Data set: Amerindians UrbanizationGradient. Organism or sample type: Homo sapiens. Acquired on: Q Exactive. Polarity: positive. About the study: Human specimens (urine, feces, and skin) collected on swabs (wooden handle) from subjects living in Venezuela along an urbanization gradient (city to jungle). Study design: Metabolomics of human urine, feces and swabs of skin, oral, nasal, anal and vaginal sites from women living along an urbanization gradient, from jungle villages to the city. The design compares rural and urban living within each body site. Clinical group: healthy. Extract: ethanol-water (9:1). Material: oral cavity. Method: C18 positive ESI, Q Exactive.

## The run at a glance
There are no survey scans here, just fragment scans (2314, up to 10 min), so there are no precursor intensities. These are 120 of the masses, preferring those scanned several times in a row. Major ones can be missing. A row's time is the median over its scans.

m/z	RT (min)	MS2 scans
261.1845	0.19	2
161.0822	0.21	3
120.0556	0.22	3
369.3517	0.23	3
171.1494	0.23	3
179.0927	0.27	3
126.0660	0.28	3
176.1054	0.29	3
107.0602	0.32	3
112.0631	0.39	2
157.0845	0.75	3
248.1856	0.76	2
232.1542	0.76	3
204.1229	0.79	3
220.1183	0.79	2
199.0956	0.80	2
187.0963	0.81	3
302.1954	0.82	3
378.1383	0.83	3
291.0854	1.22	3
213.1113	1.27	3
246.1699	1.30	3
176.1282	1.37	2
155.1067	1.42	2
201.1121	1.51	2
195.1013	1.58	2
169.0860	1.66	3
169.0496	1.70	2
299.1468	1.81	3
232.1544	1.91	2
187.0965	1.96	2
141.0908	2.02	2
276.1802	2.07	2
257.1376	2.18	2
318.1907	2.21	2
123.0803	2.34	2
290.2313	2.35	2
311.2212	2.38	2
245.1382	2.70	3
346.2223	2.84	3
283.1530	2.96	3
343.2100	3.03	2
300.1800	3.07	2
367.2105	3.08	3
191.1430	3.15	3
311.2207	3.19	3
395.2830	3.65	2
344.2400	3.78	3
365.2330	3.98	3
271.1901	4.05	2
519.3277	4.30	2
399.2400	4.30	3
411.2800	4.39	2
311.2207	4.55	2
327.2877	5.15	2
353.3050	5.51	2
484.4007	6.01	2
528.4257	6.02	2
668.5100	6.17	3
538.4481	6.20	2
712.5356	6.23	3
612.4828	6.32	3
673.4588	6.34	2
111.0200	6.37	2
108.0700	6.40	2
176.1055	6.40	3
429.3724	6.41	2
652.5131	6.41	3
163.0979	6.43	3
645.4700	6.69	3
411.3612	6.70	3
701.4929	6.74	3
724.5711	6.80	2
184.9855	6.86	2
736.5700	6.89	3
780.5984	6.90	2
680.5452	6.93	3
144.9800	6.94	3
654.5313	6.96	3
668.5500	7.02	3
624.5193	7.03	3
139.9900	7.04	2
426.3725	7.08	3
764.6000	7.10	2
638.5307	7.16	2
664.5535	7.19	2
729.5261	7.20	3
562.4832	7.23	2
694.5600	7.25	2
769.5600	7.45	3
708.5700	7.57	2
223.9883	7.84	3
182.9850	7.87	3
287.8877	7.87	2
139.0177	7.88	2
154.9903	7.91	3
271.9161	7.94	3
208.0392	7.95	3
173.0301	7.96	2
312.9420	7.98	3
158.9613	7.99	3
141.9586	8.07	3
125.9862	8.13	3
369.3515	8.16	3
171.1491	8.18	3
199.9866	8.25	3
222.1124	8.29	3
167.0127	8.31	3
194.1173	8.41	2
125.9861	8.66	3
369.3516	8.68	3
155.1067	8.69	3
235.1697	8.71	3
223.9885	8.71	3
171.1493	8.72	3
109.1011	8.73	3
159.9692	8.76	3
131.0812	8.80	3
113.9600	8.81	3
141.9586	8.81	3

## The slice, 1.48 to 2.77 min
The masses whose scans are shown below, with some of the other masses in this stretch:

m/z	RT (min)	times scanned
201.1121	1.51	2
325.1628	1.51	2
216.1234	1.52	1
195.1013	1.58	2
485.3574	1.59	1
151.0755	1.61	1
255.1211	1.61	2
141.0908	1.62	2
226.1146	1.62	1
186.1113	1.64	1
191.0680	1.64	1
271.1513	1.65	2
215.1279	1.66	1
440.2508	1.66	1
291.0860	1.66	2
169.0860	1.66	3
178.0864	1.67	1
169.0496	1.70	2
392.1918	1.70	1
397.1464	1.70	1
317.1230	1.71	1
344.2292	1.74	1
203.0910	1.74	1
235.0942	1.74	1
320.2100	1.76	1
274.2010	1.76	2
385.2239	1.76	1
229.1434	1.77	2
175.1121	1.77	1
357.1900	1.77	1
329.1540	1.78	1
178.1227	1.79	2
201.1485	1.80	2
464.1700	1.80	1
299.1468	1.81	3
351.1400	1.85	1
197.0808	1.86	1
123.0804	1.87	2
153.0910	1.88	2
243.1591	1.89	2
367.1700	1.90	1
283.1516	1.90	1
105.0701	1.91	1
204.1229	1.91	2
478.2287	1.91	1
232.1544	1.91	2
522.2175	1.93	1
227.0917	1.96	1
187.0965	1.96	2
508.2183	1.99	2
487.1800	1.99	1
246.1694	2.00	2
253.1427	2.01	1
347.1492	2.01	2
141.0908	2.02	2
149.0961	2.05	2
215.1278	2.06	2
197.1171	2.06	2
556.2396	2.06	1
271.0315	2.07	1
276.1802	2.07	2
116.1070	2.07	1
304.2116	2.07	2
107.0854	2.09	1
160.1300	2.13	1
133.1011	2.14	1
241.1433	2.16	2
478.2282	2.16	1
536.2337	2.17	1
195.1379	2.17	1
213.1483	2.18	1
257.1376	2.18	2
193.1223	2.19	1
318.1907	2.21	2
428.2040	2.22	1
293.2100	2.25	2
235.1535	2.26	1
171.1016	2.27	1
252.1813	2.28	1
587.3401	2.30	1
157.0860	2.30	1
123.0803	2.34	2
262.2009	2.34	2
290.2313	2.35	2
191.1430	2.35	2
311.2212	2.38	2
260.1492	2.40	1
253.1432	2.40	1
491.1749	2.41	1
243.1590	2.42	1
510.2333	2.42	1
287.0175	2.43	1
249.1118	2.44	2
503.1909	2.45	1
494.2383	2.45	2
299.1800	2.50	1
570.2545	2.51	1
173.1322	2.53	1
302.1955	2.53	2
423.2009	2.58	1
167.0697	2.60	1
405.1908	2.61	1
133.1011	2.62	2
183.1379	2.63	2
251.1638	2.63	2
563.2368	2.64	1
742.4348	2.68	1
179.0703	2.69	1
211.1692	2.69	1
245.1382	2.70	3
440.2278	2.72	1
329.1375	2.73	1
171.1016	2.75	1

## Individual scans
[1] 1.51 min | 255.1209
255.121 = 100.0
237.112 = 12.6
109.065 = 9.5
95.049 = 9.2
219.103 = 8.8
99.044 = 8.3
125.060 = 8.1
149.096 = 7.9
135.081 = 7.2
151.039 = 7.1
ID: C11H20NaO5+; most likely C11H20O5 as [M+Na]+. No structure assigned. A better scan would help confirm this. (p = 0.75).
Assigned peaks:
  255.121 C11H20NaO5+ precursor
  125.060 C7H9O2+
  109.065 C7H9O+
  99.044 C5H7O2+
  95.049 C6H7O+

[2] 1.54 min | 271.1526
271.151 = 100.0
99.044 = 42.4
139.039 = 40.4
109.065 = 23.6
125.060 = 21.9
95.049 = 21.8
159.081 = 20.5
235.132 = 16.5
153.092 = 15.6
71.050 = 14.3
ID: Neutral losses: 2 H2O to 235.132. By mass alone: 139.039 C7H7O3+, 125.060 C7H9O2+, 109.065 C7H9O+, 99.044 C5H7O2+, 95.049 C6H7O+, 71.050 C4H7O+. Ranked ion formulas (unconfirmed): C14H23O5+ 0.32.

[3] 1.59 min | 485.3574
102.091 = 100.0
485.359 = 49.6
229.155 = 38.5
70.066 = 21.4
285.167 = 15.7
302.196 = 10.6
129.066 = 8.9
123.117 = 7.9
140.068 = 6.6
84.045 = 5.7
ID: C26H49N2O6+; most likely C26H48N2O6 as [M+H]+. No structure assigned. (p = 0.94).
Candidates for C26H48N2O6 [M+H]+, with the chance of each:
  CC1(C)CC(OC(=O)CCC(=O)OC2CC(C)(C)N(CCO)C(C)(C)C2)CC(C)(C)N1CCO 0.45
  CC(O)N1C(C)(C)CC(OC(=O)CCC(=O)OC2CC(C)(C)N(C(C)O)C(C)(C)C2)CC1(C)C 0.16
  CCON1C(C)(C)CC(OC(=O)CCC(=O)OC2CC(C)(C)N(OCC)C(C)(C)C2)CC1(C)C 0.13
  CC1(C)CC(C(CC(=O)O)(C(=O)O)C2CC(C)(C)N(CCO)C(C)(C)C2)CC(C)(C)N1CCO 0.04
  none of these 0.22
Assigned peaks:
  485.359 C26H49N2O6+ precursor
  302.196 C15H28NO5+
  229.155 C11H21N2O3+
  129.066 C5H9N2O2+
  123.117 C9H15+
  102.091 C5H12NO+
  84.045 C4H6NO+
  70.066 C4H8N+

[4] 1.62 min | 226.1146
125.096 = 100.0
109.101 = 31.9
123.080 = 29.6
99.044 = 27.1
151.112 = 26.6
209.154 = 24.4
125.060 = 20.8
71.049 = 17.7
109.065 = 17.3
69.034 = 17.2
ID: By mass alone: 99.044 C5H7O2+, 71.049 C4H7O+, 69.034 C4H5O+.

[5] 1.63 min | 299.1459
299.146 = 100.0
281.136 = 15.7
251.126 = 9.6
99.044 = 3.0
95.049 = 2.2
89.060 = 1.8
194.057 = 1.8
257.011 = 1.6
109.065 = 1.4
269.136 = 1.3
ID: Ion formula probably C13H24NaO6+. (p = 0.59).
Assigned peaks:
  299.146 C13H24NaO6+ precursor
  281.136 C13H22NaO5+
  269.136 C12H22NaO5+
  251.126 C12H20NaO4+
  109.065 C7H9O+
  99.044 C5H7O2+
  95.049 C6H7O+
  89.060 C4H9O2+

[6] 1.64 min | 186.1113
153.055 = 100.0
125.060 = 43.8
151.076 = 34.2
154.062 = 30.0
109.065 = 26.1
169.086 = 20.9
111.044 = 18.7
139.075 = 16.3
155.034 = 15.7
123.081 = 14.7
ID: C9H16NO3+; most likely C9H12O3 as [M+NH4]+. No structure assigned. (p = 0.75).
Candidates for C9H12O3 [M+NH4]+, with the chance of each:
  1,2,3-trimethoxybenzene, COc1cccc(OC)c1OC 0.06
  1,2,4-Trimethoxybenzene, COc1ccc(OC)c(OC)c1 0.04
  none of these 0.90
Assigned peaks:
  169.086 C9H13O3+
  154.062 C8H10O3+•
  151.076 C9H11O2+
  139.075 C8H11O2+
  125.060 C7H9O2+
  111.044 C6H7O2+
  109.065 C7H9O+

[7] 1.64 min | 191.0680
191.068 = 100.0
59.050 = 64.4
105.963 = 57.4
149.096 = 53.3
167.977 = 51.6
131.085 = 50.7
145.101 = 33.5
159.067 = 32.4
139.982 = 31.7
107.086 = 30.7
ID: Ion formula probably C9H12NaO3+. A better scan would help confirm this. Much of the strong signal is not assigned to this ion.

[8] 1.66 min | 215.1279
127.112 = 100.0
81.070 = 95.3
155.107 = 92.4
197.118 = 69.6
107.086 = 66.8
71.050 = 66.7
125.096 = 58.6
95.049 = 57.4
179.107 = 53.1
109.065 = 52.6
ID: The ion is C11H19O4+. A better scan would help confirm this. (p = 0.95).
Assigned peaks:
  197.118 C11H17O3+
  179.107 C11H15O2+
  155.107 C9H15O2+
  127.112 C8H15O+
  109.065 C7H9O+
  107.086 C8H11+
  95.049 C6H7O+
  81.070 C6H9+
  71.050 C4H7O+

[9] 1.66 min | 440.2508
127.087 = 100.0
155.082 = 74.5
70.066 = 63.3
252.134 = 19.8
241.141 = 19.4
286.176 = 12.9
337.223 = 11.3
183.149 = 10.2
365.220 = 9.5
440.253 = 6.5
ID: C20H34N5O6+; most likely C20H33N5O6 as [M+H]+. No structure assigned. (p = 0.98). Likely class: Polypeptides.
Candidates for C20H33N5O6 [M+H]+, with the chance of each:
  CCC(C)C(NC(=O)C1CCCN1C(=O)C1CCCN1C(=O)CN)C(=O)NCC(=O)O (in silico) 0.08
  CC(C)CC(NC(=O)C1CCCN1C(=O)C1CCCN1C(=O)CN)C(=O)NCC(=O)O (in silico) 0.04
  none of these 0.88
Assigned peaks:
  440.253 C20H34N5O6+ precursor
  337.223 C17H29N4O3+
  286.176 C13H24N3O4+
  252.134 C12H18N3O3+
  241.141 C11H19N3O3+•
  183.149 C10H19N2O+
  155.082 C7H11N2O2+
  127.087 C6H11N2O+
  70.066 C4H8N+

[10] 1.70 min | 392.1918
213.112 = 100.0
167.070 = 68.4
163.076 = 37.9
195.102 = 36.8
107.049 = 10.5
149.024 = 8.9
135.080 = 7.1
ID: Tentatively Dihydrosyringin, COc1cc(CCCO)cc(OC)c1OC1OC(CO)C(O)C(O)C1O or a related isomer (C17H26O9, [M+NH4]+). (p = 0.62). Likely class: Organooxygen compounds.
Assigned peaks:
  213.112 C11H17O4+
  195.102 C11H15O3+
  167.070 C9H11O3+
  163.076 C10H11O2+
  149.024 C8H5O3+
  107.049 C7H7O+

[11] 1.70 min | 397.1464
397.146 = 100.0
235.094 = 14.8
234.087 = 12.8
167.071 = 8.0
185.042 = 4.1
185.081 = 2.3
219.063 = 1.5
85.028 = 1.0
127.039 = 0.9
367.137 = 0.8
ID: Elutes with scan 10, and together they fit one molecule, C17H26O9, as [M+NH4]+ there and [M+Na]+ here. Tentatively Dihydrosyringin, COc1cc(CCCO)cc(OC)c1OC1OC(CO)C(O)C(O)C1O or a related isomer (C17H26O9, [M+Na]+). (p = 0.51).
Candidates for C17H26O9 [M+Na]+, with the chance of each:
  Dihydrosyringin, COc1cc(CCCO)cc(OC)c1OC1OC(CO)C(O)C(O)C1O 0.41
  none of these 0.59
Assigned peaks:
  397.146 C17H26NaO9+ precursor
  367.137 C16H24NaO8+
  235.094 C11H16NaO4+
  234.087 C11H15NaO4+•
  219.063 C10H12NaO4+
  185.081 C9H13O4+
  185.042 C6H10NaO5+
  167.071 C9H11O3+
  127.039 C6H7O3+
  85.028 C4H5O2+

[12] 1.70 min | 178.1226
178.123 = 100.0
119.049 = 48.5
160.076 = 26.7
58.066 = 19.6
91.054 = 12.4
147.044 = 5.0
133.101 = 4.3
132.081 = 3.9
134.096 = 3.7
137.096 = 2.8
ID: C11H16NO+; most likely C11H16NO as [M]+. No structure assigned. (p = 0.77).
Candidates for C11H16NO [M]+, with the chance of each:
  (2-formylphenyl)methyl-trimethylazanium, C[N+](C)(C)Cc1ccccc1C=O 0.19
  (3-formylphenyl)methyl-trimethylazanium, C[N+](C)(C)Cc1cccc(C=O)c1 0.05
  trimethyl(phenacyl)azanium, C[N+](C)(C)CC(=O)c1ccccc1 0.03
  none of these 0.73
Assigned peaks:
  178.123 C11H16NO+ precursor
  137.096 C9H13O+
  134.096 C9H12N+
  132.081 C9H10N+
  119.049 C8H7O+
  91.054 C7H7+
  58.066 C3H8N+

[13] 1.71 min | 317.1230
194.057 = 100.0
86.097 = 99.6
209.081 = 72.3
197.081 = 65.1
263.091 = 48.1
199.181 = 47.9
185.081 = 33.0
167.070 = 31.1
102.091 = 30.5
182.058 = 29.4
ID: Neutral losses: 3 H2O to 263.091, C5H8O4 to 185.081. By mass alone: 102.091 C5H12NO+, 86.097 C5H12N+. Commonly read as 86.097 (leucine or isoleucine immonium), though other structures fit.

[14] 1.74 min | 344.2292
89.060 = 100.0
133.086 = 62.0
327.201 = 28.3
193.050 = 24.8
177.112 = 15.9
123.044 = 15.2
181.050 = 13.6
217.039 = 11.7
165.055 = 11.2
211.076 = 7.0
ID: Likely heptaethylene glycol, OCCOCCOCCOCCOCCOCCOCCO (C14H30O8, [M+NH4]+). (p = 0.80).
Candidates for C14H30O8 [M+NH4]+, with the chance of each:
  heptaethylene glycol, OCCOCCOCCOCCOCCOCCOCCO 0.80
  none of these 0.20
Assigned peaks:
  327.201 C14H31O8+
  177.112 C8H17O4+
  165.055 C9H9O3+
  123.044 C7H7O2+
  89.060 C4H9O2+

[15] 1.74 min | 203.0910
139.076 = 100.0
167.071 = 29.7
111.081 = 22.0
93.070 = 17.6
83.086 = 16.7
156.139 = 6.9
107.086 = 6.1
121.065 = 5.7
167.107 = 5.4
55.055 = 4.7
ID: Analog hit: Azelaic acid | O=C(O)CCCCCCCC(=O)O | [M+H]+ | delta +13.9793 | +O -H2. (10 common, 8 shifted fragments) That gives C9H14O5 ([M+H]+). The scaffold is a hypothesis.
Assigned peaks:
  167.071 C9H11O3+
  139.076 C8H11O2+
  121.065 C8H9O+
  111.081 C7H11O+
  107.086 C8H11+
  93.070 C7H9+
  83.086 C6H11+
  55.055 C4H7+

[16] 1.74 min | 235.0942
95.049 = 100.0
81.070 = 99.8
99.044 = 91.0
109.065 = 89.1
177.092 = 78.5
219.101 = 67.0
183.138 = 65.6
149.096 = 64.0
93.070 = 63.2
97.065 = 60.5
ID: The ion is C11H16NaO4+. This ion alone may not settle the call. (p = 0.97).
Assigned peaks:
  177.092 C11H13O2+
  109.065 C7H9O+
  99.044 C5H7O2+
  97.065 C6H9O+
  95.049 C6H7O+
  93.070 C7H9+
  81.070 C6H9+

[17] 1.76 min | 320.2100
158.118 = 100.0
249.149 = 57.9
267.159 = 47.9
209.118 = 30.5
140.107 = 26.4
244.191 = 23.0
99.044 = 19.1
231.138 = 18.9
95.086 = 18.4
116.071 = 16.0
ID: By mass alone: 158.118 C8H16NO2+, 116.071 C5H10NO2+, 99.044 C5H7O2+, 95.086 C7H11+.

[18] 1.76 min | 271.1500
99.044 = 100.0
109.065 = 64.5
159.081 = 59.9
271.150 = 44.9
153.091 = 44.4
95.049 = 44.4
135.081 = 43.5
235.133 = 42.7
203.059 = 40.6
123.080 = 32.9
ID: Ranked ion formulas (unconfirmed): C12H24NaO5+ 0.10.

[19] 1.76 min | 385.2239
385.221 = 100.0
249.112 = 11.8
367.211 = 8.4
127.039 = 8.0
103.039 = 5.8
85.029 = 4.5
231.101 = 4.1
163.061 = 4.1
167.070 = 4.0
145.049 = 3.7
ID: By mass alone: 127.039 C6H7O3+, 103.039 C4H7O3+, 85.029 C4H5O2+.

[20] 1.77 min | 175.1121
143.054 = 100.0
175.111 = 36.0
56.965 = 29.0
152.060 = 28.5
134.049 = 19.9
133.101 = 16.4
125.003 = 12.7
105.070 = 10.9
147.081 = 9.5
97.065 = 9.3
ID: Ion formula probably C12H15O+. Much of the strong signal is not assigned to this ion.

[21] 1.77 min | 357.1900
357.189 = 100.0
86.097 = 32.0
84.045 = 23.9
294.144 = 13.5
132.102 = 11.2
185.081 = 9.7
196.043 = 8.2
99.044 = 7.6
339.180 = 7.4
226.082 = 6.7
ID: Neutral losses: H2O to 339.180. By mass alone: 132.102 C6H14NO2+, 99.044 C5H7O2+, 86.097 C5H12N+, 84.045 C4H6NO+. Commonly read as 84.045 (glutamate or glutamine fragment), though other structures fit.

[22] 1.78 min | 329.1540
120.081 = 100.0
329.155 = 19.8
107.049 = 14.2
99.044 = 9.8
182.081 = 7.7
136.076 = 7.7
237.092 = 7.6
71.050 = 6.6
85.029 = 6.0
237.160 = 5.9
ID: By mass alone: 120.081 C8H10N+, 85.029 C4H5O2+, 71.050 C4H7O+. Commonly read as 120.081 (phenylalanine immonium), though other structures fit.

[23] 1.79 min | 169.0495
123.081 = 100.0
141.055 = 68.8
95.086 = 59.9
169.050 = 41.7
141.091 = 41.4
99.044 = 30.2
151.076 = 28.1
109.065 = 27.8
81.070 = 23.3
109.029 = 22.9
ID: C8H9O4+; most likely C8H8O4 as [M+H]+. No structure assigned.

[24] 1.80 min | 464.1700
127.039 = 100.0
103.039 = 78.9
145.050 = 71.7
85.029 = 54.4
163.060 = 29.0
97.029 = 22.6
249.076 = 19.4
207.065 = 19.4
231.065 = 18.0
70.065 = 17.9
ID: By mass alone: 127.039 C6H7O3+, 103.039 C4H7O3+, 97.029 C5H5O2+, 85.029 C4H5O2+, 70.065 C4H8N+. Commonly read as 70.065 (proline immonium), though other structures fit. Ranked ion formulas (unconfirmed): C18H30N3O9S+ 0.33.

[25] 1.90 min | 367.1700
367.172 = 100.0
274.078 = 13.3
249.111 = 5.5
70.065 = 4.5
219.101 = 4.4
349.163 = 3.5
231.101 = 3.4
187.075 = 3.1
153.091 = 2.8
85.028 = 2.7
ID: By mass alone: 85.028 C4H5O2+, 70.065 C4H8N+. Commonly read as 70.065 (proline immonium), though other structures fit.

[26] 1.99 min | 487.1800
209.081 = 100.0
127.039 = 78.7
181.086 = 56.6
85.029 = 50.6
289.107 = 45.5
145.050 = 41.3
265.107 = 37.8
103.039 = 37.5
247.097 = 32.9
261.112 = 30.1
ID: The ion is C22H31O12+. (p = 0.98).
Assigned peaks:
  289.107 C16H17O5+
  265.107 C14H17O5+
  261.112 C15H17O4+
  247.097 C14H15O4+
  209.081 C11H13O4+
  181.086 C10H13O3+
  145.050 C6H9O4+
  127.039 C6H7O3+
  103.039 C4H7O3+
  85.029 C4H5O2+

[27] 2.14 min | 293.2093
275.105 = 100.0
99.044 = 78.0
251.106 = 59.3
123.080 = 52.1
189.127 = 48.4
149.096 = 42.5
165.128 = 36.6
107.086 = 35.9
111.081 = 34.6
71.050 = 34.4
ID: The ion is C18H29O3+. (p = 1.00).
Assigned peaks:
  189.127 C13H17O+
  165.128 C11H17O+
  111.081 C7H11O+
  107.086 C8H11+
  99.044 C5H7O2+
  71.050 C4H7O+

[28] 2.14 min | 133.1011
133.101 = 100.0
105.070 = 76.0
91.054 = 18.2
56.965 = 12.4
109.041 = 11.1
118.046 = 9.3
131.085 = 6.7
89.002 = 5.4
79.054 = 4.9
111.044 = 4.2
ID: The ion is C10H13+. (p = 1.00).
Assigned peaks:
  105.070 C8H9+
  91.054 C7H7+
  79.054 C6H7+

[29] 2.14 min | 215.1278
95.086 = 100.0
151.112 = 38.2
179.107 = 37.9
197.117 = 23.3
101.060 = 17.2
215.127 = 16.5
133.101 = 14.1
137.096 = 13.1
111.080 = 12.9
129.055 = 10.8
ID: The ion is C11H19O4+. May be an in-source fragment. (p = 1.00).
Assigned peaks:
  215.127 C11H19O4+ precursor
  197.117 C11H17O3+
  179.107 C11H15O2+
  137.096 C9H13O+
  129.055 C6H9O3+
  111.080 C7H11O+
  101.060 C5H9O2+
  95.086 C7H11+

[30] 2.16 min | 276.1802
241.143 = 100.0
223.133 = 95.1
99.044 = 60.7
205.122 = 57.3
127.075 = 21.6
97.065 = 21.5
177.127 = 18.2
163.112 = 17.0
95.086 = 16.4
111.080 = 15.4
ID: C13H26NO5+; most likely C13H22O5 as [M+NH4]+. No structure assigned. (p = 0.98).
Assigned peaks:
  241.143 C13H21O4+
  223.133 C13H19O3+
  205.122 C13H17O2+
  177.127 C12H17O+
  163.112 C11H15O+
  127.075 C7H11O2+
  111.080 C7H11O+
  99.044 C5H7O2+
  97.065 C6H9O+
  95.086 C7H11+

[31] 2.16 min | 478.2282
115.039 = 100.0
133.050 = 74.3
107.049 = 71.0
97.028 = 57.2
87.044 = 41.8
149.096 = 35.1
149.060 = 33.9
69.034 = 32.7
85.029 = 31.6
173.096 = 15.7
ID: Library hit: CC(CCc1ccc(O)cc1)OC1OC(COC2OCC(O)(CO)C2O)C(O)C(O)C1O; C21H32O11; [M+NH4]+. Isomers are not excluded. Class: Lipids and lipid-like molecules / Fatty Acyls.
Assigned peaks:
  173.096 C12H13O+
  149.060 C9H9O2+
  133.050 C5H9O4+
  115.039 C5H7O3+
  107.049 C7H7O+
  97.028 C5H5O2+
  87.044 C4H7O2+
  85.029 C4H5O2+
  69.034 C4H5O+

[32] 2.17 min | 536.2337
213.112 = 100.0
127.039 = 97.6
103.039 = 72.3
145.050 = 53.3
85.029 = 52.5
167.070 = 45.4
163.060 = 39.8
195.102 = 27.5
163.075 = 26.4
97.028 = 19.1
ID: C23H38NO13+; most likely C23H34O13 as [M+NH4]+. No structure assigned. (p = 0.93).
Assigned peaks:
  213.112 C11H17O4+
  195.102 C11H15O3+
  167.070 C9H11O3+
  163.075 C10H11O2+
  163.060 C6H11O5+
  145.050 C6H9O4+
  127.039 C6H7O3+
  103.039 C4H7O3+
  97.028 C5H5O2+
  85.029 C4H5O2+

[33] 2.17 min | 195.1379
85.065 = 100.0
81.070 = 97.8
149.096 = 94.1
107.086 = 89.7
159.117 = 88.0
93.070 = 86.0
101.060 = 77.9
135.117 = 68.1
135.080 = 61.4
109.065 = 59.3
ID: The ion is C12H19O2+. (p = 1.00).
Assigned peaks:
  159.117 C12H15+
  135.117 C10H15+
  109.065 C7H9O+
  107.086 C8H11+
  101.060 C5H9O2+
  93.070 C7H9+
  85.065 C5H9O+
  81.070 C6H9+

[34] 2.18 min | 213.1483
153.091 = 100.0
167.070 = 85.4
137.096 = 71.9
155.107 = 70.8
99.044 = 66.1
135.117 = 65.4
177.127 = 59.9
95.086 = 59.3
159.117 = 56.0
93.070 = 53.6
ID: C12H21O3+; most likely C12H20O3 as [M+H]+. No structure assigned. (p = 0.98).
Assigned peaks:
  177.127 C12H17O+
  159.117 C12H15+
  155.107 C9H15O2+
  137.096 C9H13O+
  135.117 C10H15+
  99.044 C5H7O2+
  95.086 C7H11+
  93.070 C7H9+

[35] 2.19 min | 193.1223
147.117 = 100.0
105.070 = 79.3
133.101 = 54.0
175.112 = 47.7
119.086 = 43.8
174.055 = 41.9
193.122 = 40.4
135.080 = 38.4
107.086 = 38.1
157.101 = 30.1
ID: The ion is C12H17O2+. (p = 0.99).
Assigned peaks:
  193.122 C12H17O2+ precursor
  175.112 C12H15O+
  157.101 C12H13+
  147.117 C11H15+
  119.086 C9H11+
  107.086 C8H11+
  105.070 C8H9+

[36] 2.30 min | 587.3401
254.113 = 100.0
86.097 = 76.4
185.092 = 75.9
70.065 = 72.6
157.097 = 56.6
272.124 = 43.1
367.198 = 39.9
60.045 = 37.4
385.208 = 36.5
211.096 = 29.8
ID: C26H47N6O9+; most likely C26H46N6O9 as [M+H]+. No structure assigned. (p = 0.99). Likely class: Polypeptides.
Assigned peaks:
  385.208 C17H29N4O6+
  272.124 C11H18N3O5+
  254.113 C11H16N3O4+
  211.096 C11H15O4+
  185.092 C8H13N2O3+
  157.097 C7H13N2O2+
  86.097 C5H12N+
  70.065 C4H8N+
  60.045 C2H6NO+

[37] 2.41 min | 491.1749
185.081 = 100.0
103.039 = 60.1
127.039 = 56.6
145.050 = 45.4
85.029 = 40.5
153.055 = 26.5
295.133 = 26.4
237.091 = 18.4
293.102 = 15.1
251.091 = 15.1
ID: C21H31O13+; most likely C21H30O13 as [M+H]+. No structure assigned. (p = 0.99). Likely class: Saccharolipids.
Candidates for C21H30O13 [M+H]+, with the chance of each:
  COc1cc(OC2OC(COC(=O)CC(C)(O)CC(=O)O)C(O)C(O)C2O)cc(OC)c1OC (in silico) 0.21
  none of these 0.79
Assigned peaks:
  295.133 C19H19O3+
  293.102 C15H17O6+
  251.091 C13H15O5+
  237.091 C16H13O2+
  185.081 C9H13O4+
  153.055 C8H9O3+
  145.050 C6H9O4+
  127.039 C6H7O3+
  103.039 C4H7O3+
  85.029 C4H5O2+

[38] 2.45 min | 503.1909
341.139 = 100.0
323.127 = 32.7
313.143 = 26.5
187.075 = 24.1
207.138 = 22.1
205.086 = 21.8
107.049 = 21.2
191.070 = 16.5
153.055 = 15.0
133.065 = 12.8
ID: Ion formula probably C26H31O10+. (p = 0.78).
Assigned peaks:
  341.139 C20H21O5+
  323.127 C20H19O4+
  313.143 C19H21O4+
  207.138 C13H19O2+
  205.086 C12H13O3+
  191.070 C11H11O3+
  187.075 C12H11O2+
  153.055 C8H9O3+
  133.065 C9H9O+
  107.049 C7H7O+

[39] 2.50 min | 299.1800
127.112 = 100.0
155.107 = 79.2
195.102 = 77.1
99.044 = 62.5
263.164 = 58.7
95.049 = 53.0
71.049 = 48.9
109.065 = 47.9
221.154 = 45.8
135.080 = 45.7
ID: By mass alone: 155.107 C9H15O2+, 127.112 C8H15O+, 109.065 C7H9O+, 99.044 C5H7O2+, 71.049 C4H7O+.

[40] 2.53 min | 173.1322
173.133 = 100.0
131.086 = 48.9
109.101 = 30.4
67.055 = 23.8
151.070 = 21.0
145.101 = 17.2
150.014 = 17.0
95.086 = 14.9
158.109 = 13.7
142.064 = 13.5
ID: The ion is C13H17+. (p = 0.97).
Assigned peaks:
  173.133 C13H17+ precursor
  158.109 C12H14+•
  145.101 C11H13+
  131.086 C10H11+
  109.101 C8H13+
  95.086 C7H11+
  67.055 C5H7+

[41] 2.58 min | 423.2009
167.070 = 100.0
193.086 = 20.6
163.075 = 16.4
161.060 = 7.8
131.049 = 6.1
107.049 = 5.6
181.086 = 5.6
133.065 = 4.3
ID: [M+H]+ of C22H30O8; best candidate, uncertain: 5,5'-Dimethoxysecoisolariciresinol, COc1cc(CC(CO)C(CO)Cc2cc(OC)c(O)c(OC)c2)cc(OC)c1O. (p = 0.56). Likely class: Dibenzylbutane lignans.
Candidates for C22H30O8 [M+H]+, with the chance of each:
  5,5'-Dimethoxysecoisolariciresinol, COc1cc(CC(CO)C(CO)Cc2cc(OC)c(O)c(OC)c2)cc(OC)c1O 0.56
  COc1cc(CC(O)C(O)CC(O)CCc2cc(OC)c(O)c(OC)c2)ccc1O 0.04
  none of these 0.40
Assigned peaks:
  193.086 C11H13O3+
  181.086 C10H13O3+
  167.070 C9H11O3+
  163.075 C10H11O2+
  161.060 C10H9O2+
  133.065 C9H9O+
  131.049 C9H7O+
  107.049 C7H7O+

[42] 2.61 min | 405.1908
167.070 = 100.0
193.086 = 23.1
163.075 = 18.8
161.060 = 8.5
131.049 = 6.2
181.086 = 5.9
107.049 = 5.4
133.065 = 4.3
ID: Elutes with scan 41, and together they fit one molecule, C22H30O8, as [M+H]+ there and [M+H-H2O]+ here. The ion is then C22H29O7+.
Assigned peaks:
  193.086 C11H13O3+
  181.086 C10H13O3+
  167.070 C9H11O3+
  163.075 C10H11O2+
  161.060 C10H9O2+
  133.065 C9H9O+
  131.049 C9H7O+
  107.049 C7H7O+

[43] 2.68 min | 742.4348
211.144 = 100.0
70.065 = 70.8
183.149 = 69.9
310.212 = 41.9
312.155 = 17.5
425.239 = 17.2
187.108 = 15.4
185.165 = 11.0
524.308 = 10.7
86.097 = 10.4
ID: C34H60N7O11+; most likely C34H59N7O11 as [M+H]+. No structure assigned. (p = 1.00). Likely class: Carboxylic acids and derivatives.
Assigned peaks:
  312.155 C14H22N3O5+
  310.212 C16H28N3O3+
  211.144 C11H19N2O2+
  187.108 C8H15N2O3+
  185.165 C10H21N2O+
  183.149 C10H19N2O+
  86.097 C5H12N+
  70.065 C4H8N+

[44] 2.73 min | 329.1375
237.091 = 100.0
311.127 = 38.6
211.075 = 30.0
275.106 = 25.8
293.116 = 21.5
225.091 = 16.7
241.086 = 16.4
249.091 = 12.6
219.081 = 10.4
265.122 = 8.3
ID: The ion is C19H21O5+. (p = 1.00).
Assigned peaks:
  311.127 C19H19O4+
  293.116 C19H17O3+
  275.106 C19H15O2+
  265.122 C18H17O2+
  249.091 C17H13O2+
  241.086 C15H13O3+
  237.091 C16H13O2+
  225.091 C15H13O2+
  219.081 C16H11O+
  211.075 C14H11O2+

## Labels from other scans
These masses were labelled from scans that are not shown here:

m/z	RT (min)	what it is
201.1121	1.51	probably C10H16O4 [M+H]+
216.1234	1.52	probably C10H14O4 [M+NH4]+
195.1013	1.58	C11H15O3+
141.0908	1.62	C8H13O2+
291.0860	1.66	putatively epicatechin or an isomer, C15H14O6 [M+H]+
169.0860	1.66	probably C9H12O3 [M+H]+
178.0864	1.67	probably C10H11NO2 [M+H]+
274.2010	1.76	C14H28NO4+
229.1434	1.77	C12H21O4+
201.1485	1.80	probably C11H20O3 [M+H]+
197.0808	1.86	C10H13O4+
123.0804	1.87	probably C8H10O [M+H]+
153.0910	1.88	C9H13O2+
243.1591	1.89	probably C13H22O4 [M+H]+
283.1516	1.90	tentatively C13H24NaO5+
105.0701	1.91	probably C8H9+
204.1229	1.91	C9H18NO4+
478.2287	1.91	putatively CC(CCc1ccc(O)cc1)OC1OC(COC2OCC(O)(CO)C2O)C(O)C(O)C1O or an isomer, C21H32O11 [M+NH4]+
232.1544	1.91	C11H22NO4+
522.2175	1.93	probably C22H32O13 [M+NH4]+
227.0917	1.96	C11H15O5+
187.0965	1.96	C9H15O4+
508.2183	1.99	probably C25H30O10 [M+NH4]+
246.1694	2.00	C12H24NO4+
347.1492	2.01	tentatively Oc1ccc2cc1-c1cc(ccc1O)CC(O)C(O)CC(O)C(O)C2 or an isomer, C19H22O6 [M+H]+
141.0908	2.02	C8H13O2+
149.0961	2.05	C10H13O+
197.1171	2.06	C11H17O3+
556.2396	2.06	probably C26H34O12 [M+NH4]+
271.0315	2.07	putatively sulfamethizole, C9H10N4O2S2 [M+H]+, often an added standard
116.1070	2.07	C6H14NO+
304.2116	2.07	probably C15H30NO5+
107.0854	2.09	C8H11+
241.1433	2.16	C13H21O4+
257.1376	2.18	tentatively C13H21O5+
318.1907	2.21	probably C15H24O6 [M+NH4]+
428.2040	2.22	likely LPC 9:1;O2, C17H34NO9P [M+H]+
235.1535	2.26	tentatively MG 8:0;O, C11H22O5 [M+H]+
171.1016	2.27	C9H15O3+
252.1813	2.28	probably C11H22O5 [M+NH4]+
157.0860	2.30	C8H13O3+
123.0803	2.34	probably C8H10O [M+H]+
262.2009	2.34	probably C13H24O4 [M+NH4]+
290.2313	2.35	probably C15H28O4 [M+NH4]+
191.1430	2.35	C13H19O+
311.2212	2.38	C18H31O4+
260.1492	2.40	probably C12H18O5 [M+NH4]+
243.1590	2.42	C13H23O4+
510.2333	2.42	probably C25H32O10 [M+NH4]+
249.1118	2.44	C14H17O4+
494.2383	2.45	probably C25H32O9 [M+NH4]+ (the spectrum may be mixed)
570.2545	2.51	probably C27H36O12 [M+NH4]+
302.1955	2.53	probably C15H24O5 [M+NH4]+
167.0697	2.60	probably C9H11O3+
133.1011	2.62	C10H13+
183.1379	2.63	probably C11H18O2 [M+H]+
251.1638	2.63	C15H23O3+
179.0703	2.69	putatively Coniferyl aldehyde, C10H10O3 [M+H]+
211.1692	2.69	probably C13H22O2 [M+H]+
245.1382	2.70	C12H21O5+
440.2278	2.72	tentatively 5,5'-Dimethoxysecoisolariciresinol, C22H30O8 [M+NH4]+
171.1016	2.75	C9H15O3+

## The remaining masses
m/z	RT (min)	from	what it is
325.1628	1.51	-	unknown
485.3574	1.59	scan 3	probably C26H48N2O6 [M+H]+
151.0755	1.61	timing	probably [M+H-H2O]+ of the molecule that gives 169.0860 (C9H12O3)
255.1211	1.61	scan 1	probably C11H20O5 [M+Na]+
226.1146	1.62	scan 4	unknown
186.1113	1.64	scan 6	probably C9H12O3 [M+NH4]+
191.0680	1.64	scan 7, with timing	probably [M+Na]+ of the molecule that gives 169.0860 (C9H12O3)
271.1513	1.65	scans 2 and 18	unknown
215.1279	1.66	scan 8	probably C11H19O4+
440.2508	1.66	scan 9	probably C20H33N5O6 [M+H]+
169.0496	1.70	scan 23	probably C8H8O4 [M+H]+
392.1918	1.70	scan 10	tentatively Dihydrosyringin or an isomer, C17H26O9 [M+NH4]+
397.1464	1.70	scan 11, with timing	probably [M+Na]+ of the molecule that gives 392.1918 (tentatively Dihydrosyringin or an isomer)
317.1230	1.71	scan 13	unknown
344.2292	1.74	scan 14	likely heptaethylene glycol, C14H30O8 [M+NH4]+, usually a lab contaminant
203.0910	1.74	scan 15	probably C9H14O5 [M+H]+
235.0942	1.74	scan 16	probably C11H16NaO4+
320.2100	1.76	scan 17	unknown
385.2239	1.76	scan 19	unknown
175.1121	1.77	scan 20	tentatively C12H15O+ (the spectrum may be mixed)
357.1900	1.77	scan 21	unknown
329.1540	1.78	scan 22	unknown
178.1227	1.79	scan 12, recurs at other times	probably C11H16NO [M]+ (perhaps background, or a peak's tail)
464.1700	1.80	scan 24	unknown
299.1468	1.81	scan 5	tentatively C13H24NaO6+
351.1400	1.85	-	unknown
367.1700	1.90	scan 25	unknown
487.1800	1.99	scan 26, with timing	probably [M+H-H2O]+ of the molecule that gives 522.2175 (C22H32O13)
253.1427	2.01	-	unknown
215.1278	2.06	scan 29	C11H19O4+
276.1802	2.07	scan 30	probably C13H22O5 [M+NH4]+
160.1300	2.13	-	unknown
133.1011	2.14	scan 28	C10H13+
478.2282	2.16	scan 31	putatively CC(CCc1ccc(O)cc1)OC1OC(COC2OCC(O)(CO)C2O)C(O)C(O)C1O or an isomer, C21H32O11 [M+NH4]+
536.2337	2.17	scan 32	probably C23H34O13 [M+NH4]+
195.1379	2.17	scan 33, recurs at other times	C12H19O2+ (perhaps background, or a peak's tail)
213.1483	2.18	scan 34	probably C12H20O3 [M+H]+
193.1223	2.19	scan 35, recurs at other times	C12H17O2+ (perhaps background, or a peak's tail)
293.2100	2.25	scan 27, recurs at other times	C18H29O3+ (perhaps background, or a peak's tail)
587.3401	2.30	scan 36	probably C26H46N6O9 [M+H]+
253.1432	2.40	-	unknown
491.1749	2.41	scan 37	probably C21H30O13 [M+H]+
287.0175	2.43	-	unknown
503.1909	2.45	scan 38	tentatively C26H31O10+
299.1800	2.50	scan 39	unknown
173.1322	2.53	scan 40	C13H17+
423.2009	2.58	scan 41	tentatively 5,5'-Dimethoxysecoisolariciresinol, C22H30O8 [M+H]+
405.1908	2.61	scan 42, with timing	probably [M+H-H2O]+ of the molecule that gives 423.2009 (tentatively 5,5'-Dimethoxysecoisolariciresinol)
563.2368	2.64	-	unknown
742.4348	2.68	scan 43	probably C34H59N7O11 [M+H]+
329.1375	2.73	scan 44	C19H21O5+

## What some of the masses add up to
- At 1.66 min, 3 masses probably come from one molecule, C9H12O3: 169.0860 [M+H]+, 191.0680 [M+Na]+ and 151.0755 [M+H-H2O]+.
- At 1.70 min, 2 masses probably come from one molecule, tentatively Dihydrosyringin or an isomer (C17H26O9): 392.1918 [M+NH4]+ and 397.1464 [M+Na]+.
- At 1.93 min, 2 masses probably come from one molecule, C22H32O13: 522.2175 [M+NH4]+ and 487.1800 [M+H-H2O]+.
- At 2.58 min, 2 masses probably come from one molecule, tentatively 5,5'-Dimethoxysecoisolariciresinol (C22H30O8): 423.2009 [M+H]+ and 405.1908 [M+H-H2O]+.